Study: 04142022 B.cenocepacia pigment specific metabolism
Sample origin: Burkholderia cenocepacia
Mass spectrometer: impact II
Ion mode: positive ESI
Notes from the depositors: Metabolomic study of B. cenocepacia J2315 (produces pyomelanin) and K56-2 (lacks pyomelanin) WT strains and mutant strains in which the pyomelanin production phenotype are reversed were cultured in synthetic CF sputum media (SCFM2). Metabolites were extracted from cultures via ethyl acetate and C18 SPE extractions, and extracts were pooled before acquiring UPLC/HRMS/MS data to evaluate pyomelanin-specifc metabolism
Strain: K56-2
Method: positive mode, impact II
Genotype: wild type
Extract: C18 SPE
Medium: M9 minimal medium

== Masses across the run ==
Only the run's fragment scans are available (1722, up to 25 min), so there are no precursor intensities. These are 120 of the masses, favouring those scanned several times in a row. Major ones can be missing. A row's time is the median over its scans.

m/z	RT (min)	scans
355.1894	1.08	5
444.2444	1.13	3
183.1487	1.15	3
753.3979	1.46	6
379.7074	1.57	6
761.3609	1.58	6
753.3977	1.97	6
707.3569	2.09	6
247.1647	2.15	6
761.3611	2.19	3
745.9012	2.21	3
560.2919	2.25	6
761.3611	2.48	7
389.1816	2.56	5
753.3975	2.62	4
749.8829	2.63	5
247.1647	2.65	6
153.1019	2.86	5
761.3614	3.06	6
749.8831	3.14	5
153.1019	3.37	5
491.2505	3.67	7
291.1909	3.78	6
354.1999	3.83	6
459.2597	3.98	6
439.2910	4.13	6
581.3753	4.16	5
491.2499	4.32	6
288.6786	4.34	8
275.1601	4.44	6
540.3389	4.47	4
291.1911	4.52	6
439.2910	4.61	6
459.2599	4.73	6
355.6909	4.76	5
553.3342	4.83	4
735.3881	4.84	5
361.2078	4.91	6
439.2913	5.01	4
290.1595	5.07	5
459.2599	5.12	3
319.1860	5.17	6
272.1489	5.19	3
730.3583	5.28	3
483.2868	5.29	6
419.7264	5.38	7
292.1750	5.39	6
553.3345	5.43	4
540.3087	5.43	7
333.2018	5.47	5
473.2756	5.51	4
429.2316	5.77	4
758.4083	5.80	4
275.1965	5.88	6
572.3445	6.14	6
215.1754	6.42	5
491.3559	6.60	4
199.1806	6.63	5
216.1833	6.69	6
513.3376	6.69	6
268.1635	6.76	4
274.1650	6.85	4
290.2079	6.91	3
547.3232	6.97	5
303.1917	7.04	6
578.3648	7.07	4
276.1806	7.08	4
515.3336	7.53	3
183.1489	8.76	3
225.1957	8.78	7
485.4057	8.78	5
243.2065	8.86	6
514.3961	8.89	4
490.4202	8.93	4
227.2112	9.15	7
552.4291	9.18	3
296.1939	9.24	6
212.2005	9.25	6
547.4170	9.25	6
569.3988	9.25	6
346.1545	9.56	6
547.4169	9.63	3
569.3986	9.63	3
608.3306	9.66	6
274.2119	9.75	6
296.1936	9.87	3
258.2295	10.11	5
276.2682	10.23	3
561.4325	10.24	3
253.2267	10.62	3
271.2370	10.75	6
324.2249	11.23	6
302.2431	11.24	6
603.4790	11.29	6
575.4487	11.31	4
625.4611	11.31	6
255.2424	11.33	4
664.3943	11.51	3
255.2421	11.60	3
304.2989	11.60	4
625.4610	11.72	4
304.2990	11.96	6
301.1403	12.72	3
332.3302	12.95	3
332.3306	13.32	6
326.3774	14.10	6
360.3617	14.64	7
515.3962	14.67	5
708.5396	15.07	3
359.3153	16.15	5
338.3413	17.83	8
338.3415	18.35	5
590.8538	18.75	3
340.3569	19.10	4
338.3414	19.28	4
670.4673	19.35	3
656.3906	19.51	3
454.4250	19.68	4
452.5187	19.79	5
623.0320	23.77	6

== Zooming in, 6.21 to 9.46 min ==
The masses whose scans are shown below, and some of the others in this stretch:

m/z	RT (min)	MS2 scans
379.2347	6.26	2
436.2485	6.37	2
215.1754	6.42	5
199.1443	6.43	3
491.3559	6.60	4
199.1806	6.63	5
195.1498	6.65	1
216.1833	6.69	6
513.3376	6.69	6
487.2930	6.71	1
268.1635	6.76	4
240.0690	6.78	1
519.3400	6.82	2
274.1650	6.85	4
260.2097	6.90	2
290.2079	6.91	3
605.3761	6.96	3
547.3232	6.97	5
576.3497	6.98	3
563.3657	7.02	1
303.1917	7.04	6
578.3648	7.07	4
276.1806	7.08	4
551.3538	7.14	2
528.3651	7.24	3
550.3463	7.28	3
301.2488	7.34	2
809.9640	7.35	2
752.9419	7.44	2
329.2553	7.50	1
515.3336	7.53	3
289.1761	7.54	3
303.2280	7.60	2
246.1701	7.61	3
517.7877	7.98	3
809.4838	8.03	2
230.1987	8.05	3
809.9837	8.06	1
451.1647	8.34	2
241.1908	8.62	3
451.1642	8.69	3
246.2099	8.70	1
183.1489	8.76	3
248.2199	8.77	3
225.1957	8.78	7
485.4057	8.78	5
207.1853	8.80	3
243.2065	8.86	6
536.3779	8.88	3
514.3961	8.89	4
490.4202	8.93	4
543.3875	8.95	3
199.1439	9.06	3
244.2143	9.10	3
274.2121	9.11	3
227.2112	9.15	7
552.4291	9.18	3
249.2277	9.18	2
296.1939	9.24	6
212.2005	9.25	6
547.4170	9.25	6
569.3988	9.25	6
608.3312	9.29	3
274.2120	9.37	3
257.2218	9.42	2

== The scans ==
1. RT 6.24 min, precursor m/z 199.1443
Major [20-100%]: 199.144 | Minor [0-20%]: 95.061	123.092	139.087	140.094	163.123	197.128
Likely formula C10H18N2O2 ([M+H]+, ion C10H19N2O2+). Confidence 0.83.
Annotated peaks:
- 95.061 C5H7N2+
- 123.092 C7H11N2+
- 139.087 C7H11N2O+
- 163.123 C10H15N2+
- 199.144 precursor
Structure candidates for C10H18N2O2 [M+H]+, most likely first:
- Cc1c(C(C)C)n(O)c(C(C)C)[n+]1[O-] (0.06)
- CC1CC(=NO)C(C(C)C)CC1=NO (0.04)
- something else (0.90)

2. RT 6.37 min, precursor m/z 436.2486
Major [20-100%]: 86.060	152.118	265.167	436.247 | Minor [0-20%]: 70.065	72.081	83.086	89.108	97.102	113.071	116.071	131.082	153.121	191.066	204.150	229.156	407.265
By mass alone: 116.071 C5H10NO2+, 113.071 C5H9N2O+, 86.060 C4H8NO+, 83.086 C6H11+, 72.081 C4H10N+, 70.065 C4H8N+. Formula: undetermined. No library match.

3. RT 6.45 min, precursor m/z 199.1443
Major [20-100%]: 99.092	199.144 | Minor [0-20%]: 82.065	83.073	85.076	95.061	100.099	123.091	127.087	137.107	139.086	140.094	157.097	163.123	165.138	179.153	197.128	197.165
Composition C10H19N2O2+; not identified further. Confidence 0.93.
Annotated peaks:
- 82.065 C5H8N+
- 85.076 C4H9N2+
- 95.061 C5H7N2+
- 99.092 C5H11N2+
- 123.091 C7H11N2+
- 127.087 C6H11N2O+
- 137.107 C8H13N2+
- 139.086 C7H11N2O+
- 157.097 C7H13N2O2+
- 163.123 C10H15N2+
- 199.144 precursor

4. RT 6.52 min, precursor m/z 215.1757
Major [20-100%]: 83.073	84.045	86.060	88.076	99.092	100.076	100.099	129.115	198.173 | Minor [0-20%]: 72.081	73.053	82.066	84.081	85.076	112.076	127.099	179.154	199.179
Likely formula C11H22N2O2 ([M+H]+, ion C11H23N2O2+). Confidence 0.90.
Annotated peaks:
- 72.081 C4H10N+
- 82.066 C5H8N+
- 84.045 C4H6NO+
- 84.081 C5H10N+
- 85.076 C4H9N2+
- 86.060 C4H8NO+
- 88.076 C4H10NO+
- 99.092 C5H11N2+
- 100.076 C5H10NO+
- 112.076 C6H10NO+
- 179.154 C11H19N2+

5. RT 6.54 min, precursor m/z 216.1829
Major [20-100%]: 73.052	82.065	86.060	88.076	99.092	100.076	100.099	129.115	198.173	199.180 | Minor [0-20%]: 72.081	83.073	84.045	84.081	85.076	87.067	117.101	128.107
Mass differences fit H2O to 198.173. By mass alone: 117.101 C5H13N2O+, 99.092 C5H11N2+, 85.076 C4H9N2+. Formula: undetermined. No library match.

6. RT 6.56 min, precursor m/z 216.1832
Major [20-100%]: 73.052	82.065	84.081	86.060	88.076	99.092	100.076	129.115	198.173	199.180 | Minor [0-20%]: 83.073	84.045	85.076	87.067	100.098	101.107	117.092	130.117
Mass differences fit H2O to 198.173. By mass alone: 101.107 C5H13N2+, 99.092 C5H11N2+, 85.076 C4H9N2+. Formula: undetermined. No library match.

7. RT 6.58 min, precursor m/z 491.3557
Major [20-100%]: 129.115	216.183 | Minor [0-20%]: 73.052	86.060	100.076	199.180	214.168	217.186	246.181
By mass alone: 100.076 C5H10NO+, 86.060 C4H8NO+. Formula: undetermined. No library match.

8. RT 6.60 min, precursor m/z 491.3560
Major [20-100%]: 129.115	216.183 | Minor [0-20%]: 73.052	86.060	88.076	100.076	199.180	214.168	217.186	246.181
By mass alone: 100.076 C5H10NO+, 86.060 C4H8NO+. Formula: undetermined. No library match.

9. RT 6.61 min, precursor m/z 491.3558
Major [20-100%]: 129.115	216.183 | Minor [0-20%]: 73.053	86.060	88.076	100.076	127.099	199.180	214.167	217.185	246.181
By mass alone: 100.076 C5H10NO+, 86.060 C4H8NO+. Formula: undetermined. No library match.

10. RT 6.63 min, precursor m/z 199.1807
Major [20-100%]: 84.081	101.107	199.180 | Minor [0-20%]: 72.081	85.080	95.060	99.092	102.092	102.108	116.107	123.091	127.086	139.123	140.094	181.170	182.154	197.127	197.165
Composition C11H23N2O+; not identified further. Confidence 0.99.
Annotated peaks:
- 72.081 C4H10N+
- 84.081 C5H10N+
- 95.060 C5H7N2+
- 99.092 C5H11N2+
- 101.107 C5H13N2+
- 102.092 C5H12NO+
- 116.107 C6H14NO+
- 127.086 C6H11N2O+
- 139.123 C8H15N2+
- 181.170 C11H21N2+
- 182.154 C11H20NO+
- 199.180 precursor

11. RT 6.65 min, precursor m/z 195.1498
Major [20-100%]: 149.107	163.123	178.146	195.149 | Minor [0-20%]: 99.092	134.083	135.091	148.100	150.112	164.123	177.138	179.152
Composition C11H19N2O+; not identified further. Confidence 1.00. Likely class: Diazines.
Annotated peaks:
- 99.092 C5H11N2+
- 135.091 C8H11N2+
- 148.100 C9H12N2+•
- 149.107 C9H13N2+
- 163.123 C10H15N2+
- 177.138 C11H17N2+
- 178.146 C11H18N2+•
- 195.149 precursor

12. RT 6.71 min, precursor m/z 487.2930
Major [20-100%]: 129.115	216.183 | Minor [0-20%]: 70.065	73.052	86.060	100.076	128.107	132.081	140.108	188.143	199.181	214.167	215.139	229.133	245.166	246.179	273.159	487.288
By mass alone: 132.081 C9H10N+, 128.107 C7H14NO+, 100.076 C5H10NO+, 86.060 C4H8NO+, 70.065 C4H8N+. Formula: undetermined. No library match.

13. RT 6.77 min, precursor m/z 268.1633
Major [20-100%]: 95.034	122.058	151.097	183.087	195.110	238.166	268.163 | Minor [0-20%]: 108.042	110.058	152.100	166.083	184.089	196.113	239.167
Likely formula C11H23N3O3 ([M+Na]+, ion C11H23N3NaO3+). Another ion of the same compound would help confirm this. Confidence 0.73.
Annotated peaks:
- 108.042 C4H7NNaO+
- 110.058 C4H9NNaO+
- 122.058 C5H9NNaO+
- 166.083 C7H13NNaO2+
- 195.110 C8H16N2NaO2+
- 268.163 precursor

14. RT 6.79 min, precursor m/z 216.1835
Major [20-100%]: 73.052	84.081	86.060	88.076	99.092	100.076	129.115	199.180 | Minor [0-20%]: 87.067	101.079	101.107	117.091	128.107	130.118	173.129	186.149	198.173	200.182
By mass alone: 101.107 C5H13N2+, 99.092 C5H11N2+. Formula: undetermined. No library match.

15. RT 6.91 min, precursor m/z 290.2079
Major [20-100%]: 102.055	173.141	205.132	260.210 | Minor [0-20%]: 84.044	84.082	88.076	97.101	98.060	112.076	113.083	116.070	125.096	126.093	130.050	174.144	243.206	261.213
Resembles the [M+H]+ spectrum of Fragin (CCCCCCCC(=O)NCC(C(C)C)[N+]([O-])=NO, m/z 274.2125); the precursor differs by +O. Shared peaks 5, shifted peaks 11. Formula C13H27N3O4, [M+H]+. The scaffold is a hypothesis.
Annotated peaks:
- 84.082 C5H10N+
- 88.076 C4H10NO+
- 102.055 C4H8NO2+
- 116.070 C5H10NO2+
- 125.096 C8H13O+

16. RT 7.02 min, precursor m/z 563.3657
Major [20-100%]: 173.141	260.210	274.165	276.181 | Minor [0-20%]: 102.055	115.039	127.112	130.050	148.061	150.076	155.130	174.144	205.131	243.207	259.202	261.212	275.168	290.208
By mass alone: 130.050 C5H8NO3+, 102.055 C4H8NO2+. Formula: undetermined. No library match.

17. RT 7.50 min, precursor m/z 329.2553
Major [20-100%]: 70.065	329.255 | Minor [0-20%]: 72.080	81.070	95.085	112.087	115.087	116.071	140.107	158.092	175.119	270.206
Likely formula C16H32N4O3 ([M+H]+, ion C16H33N4O3+). Confidence 0.97. Likely class: Carboxylic acids and derivatives.
Annotated peaks:
- 70.065 C4H8N+
- 81.070 C6H9+
- 95.085 C7H11+
- 112.087 C5H10N3+
- 115.087 C5H11N2O+
- 116.071 C5H10NO2+
- 140.107 C8H14NO+
- 158.092 C6H12N3O2+
- 175.119 C6H15N4O2+
- 270.206 C15H28NO3+
- 329.255 precursor

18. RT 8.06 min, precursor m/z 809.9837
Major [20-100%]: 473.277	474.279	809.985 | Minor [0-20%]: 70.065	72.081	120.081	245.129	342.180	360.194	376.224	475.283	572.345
By mass alone: 120.081 C8H10N+, 72.081 C4H10N+, 70.065 C4H8N+. Formula: undetermined. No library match.

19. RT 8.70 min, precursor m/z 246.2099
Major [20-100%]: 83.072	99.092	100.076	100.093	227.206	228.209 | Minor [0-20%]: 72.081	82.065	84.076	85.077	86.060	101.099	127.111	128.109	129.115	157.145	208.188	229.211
Formula: undetermined. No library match.

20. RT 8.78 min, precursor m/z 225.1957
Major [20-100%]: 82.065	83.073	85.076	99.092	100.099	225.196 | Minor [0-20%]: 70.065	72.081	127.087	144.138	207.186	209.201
Composition C13H25N2O+; not identified further. Confidence 0.98.
Annotated peaks:
- 70.065 C4H8N+
- 72.081 C4H10N+
- 82.065 C5H8N+
- 85.076 C4H9N2+
- 99.092 C5H11N2+
- 127.087 C6H11N2O+
- 144.138 C8H18NO+
- 207.186 C13H23N2+
- 225.196 precursor

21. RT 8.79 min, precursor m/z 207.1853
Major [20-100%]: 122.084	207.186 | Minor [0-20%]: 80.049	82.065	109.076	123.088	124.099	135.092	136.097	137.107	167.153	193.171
Composition C13H23N2+; not identified further. Confidence 0.99.
Annotated peaks:
- 80.049 C5H6N+
- 82.065 C5H8N+
- 109.076 C6H9N2+
- 122.084 C7H10N2+•
- 135.092 C8H11N2+
- 137.107 C8H13N2+
- 167.153 C10H19N2+
- 193.171 C12H21N2+
- 207.186 precursor

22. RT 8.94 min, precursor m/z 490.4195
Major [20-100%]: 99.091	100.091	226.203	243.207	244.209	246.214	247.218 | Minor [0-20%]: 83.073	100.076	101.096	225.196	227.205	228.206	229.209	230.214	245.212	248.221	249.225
By mass alone: 100.076 C5H10NO+, 99.091 C5H11N2+. Formula: undetermined. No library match.

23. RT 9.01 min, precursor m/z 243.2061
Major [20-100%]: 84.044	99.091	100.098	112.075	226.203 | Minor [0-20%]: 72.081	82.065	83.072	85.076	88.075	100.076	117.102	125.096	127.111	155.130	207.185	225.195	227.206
Tentative composition C13H27N2O2+. Confidence 0.75.
Annotated peaks:
- 72.081 C4H10N+
- 82.065 C5H8N+
- 84.044 C4H6NO+
- 85.076 C4H9N2+
- 88.075 C4H10NO+
- 99.091 C5H11N2+
- 100.076 C5H10NO+
- 112.075 C6H10NO+
- 117.102 C5H13N2O+
- 125.096 C8H13O+
- 127.111 C8H15O+
- 207.185 C13H23N2+
- 225.195 C13H25N2O+

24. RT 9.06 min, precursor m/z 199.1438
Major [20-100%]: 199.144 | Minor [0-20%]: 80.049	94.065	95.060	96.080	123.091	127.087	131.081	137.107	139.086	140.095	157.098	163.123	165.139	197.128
Tentative composition C10H19N2O2+. Confidence 0.76.
Annotated peaks:
- 80.049 C5H6N+
- 94.065 C6H8N+
- 95.060 C5H7N2+
- 96.080 C6H10N+
- 123.091 C7H11N2+
- 127.087 C6H11N2O+
- 131.081 C5H11N2O2+
- 137.107 C8H13N2+
- 139.086 C7H11N2O+
- 157.098 C7H13N2O2+
- 163.123 C10H15N2+
- 199.144 precursor

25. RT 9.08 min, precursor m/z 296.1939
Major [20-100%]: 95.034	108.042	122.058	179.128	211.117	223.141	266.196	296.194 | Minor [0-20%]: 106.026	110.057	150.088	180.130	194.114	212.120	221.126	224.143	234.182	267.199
[M+Na]+ of C13H27N3O3, probably Fragin, CCCCCCCC(=O)NCC(C(C)C)[N+]([O-])=NO. Another ion of the same compound would help confirm this. Confidence 0.77.
Annotated peaks:
- 106.026 C4H5NNaO+
- 108.042 C4H7NNaO+
- 110.057 C4H9NNaO+
- 122.058 C5H9NNaO+
- 150.088 C7H13NNaO+
- 194.114 C9H17NNaO2+
- 221.126 C10H18N2NaO2+
- 223.141 C10H20N2NaO2+
- 296.194 precursor

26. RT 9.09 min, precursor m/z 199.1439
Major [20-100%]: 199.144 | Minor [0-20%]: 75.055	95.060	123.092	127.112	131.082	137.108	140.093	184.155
Tentative composition C10H19N2O2+. Confidence 0.73.
Annotated peaks:
- 75.055 C2H7N2O+
- 95.060 C5H7N2+
- 123.092 C7H11N2+
- 127.112 C8H15O+
- 131.082 C5H11N2O2+
- 137.108 C8H13N2+
- 199.144 precursor

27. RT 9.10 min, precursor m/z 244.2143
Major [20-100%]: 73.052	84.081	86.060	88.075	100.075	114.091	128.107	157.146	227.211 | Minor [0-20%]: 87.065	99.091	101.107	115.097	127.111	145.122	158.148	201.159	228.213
By mass alone: 101.107 C5H13N2+, 99.091 C5H11N2+. Formula: undetermined. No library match.

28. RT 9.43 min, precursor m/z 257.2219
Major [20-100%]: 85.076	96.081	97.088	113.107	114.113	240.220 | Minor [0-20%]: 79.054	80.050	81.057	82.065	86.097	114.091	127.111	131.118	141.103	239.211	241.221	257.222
Tentative composition C14H29N2O2+. Confidence 0.79.
Annotated peaks:
- 79.054 C6H7+
- 80.050 C5H6N+
- 82.065 C5H8N+
- 85.076 C4H9N2+
- 86.097 C5H12N+
- 96.081 C6H10N+
- 113.107 C6H13N2+
- 114.091 C6H12NO+
- 127.111 C8H15O+
- 131.118 C6H15N2O+
- 141.103 C7H13N2O+
- 239.211 C14H27N2O+
- 257.222 precursor

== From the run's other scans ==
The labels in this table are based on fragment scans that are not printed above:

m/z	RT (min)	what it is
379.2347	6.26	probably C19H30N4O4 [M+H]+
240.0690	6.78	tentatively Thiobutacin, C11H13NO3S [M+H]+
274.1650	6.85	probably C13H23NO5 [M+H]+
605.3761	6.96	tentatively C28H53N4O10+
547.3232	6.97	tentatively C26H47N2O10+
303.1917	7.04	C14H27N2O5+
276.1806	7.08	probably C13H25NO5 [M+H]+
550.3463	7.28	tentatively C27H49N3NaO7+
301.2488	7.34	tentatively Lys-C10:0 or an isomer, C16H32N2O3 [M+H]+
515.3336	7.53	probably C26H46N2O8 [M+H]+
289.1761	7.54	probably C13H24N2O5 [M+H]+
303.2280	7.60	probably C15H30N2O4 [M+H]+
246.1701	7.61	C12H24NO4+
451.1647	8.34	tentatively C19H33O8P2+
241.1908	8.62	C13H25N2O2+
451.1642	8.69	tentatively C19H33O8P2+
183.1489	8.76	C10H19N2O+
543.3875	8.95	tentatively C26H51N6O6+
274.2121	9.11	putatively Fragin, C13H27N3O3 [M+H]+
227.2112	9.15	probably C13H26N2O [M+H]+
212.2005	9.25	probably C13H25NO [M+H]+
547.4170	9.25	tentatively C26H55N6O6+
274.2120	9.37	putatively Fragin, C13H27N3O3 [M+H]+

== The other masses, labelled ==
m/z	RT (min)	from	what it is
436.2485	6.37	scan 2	unassigned
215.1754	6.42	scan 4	probably C11H22N2O2 [M+H]+
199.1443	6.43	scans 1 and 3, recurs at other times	probably C10H18N2O2 [M+H]+ (perhaps background, or a peak's tail)
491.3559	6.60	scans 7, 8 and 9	unassigned
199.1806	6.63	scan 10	C11H23N2O+
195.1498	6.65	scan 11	C11H19N2O+
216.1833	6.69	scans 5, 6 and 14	unassigned
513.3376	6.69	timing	probably [2M+Na]+ of the molecule that gives 268.1635 (C11H23N3O3)
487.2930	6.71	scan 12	unassigned
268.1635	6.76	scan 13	probably C11H23N3O3 [M+Na]+
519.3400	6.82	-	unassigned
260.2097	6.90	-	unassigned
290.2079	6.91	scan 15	probably C13H27N3O4 [M+H]+
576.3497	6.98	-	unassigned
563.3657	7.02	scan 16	unassigned
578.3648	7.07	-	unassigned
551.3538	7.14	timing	probably [2M+H]+ of the molecule that gives 276.1806 (C13H25NO5)
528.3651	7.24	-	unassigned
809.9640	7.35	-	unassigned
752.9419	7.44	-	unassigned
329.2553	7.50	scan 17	probably C16H32N4O3 [M+H]+
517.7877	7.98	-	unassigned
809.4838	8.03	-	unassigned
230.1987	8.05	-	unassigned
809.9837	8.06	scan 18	unassigned
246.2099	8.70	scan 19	unassigned
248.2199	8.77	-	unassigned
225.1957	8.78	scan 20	C13H25N2O+
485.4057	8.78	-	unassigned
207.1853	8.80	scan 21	C13H23N2+
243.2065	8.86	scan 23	tentatively C13H27N2O2+
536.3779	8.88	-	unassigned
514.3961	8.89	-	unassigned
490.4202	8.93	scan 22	unassigned
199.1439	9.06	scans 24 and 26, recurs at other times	tentatively C10H19N2O2+ (perhaps background, or a peak's tail)
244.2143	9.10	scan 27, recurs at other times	unassigned (perhaps background, or a peak's tail)
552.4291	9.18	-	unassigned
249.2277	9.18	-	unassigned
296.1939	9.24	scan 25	likely Fragin, C13H27N3O3 [M+Na]+
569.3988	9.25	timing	probably [2M+Na]+ of the molecule that gives 296.1939 (likely Fragin)
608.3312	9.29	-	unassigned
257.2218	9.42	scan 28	tentatively C14H29N2O2+

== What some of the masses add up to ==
- At 6.76 min, 2 masses probably come from one molecule, C11H23N3O3: 268.1635 [M+Na]+ and 513.3376 [2M+Na]+.
- At 7.08 min, 2 masses probably come from one molecule, C13H25NO5: 276.1806 [M+H]+ and 551.3538 [2M+H]+.
- At 9.24 min, 2 masses probably come from one molecule, likely Fragin (C13H27N3O3): 296.1939 [M+Na]+ and 569.3988 [2M+Na]+.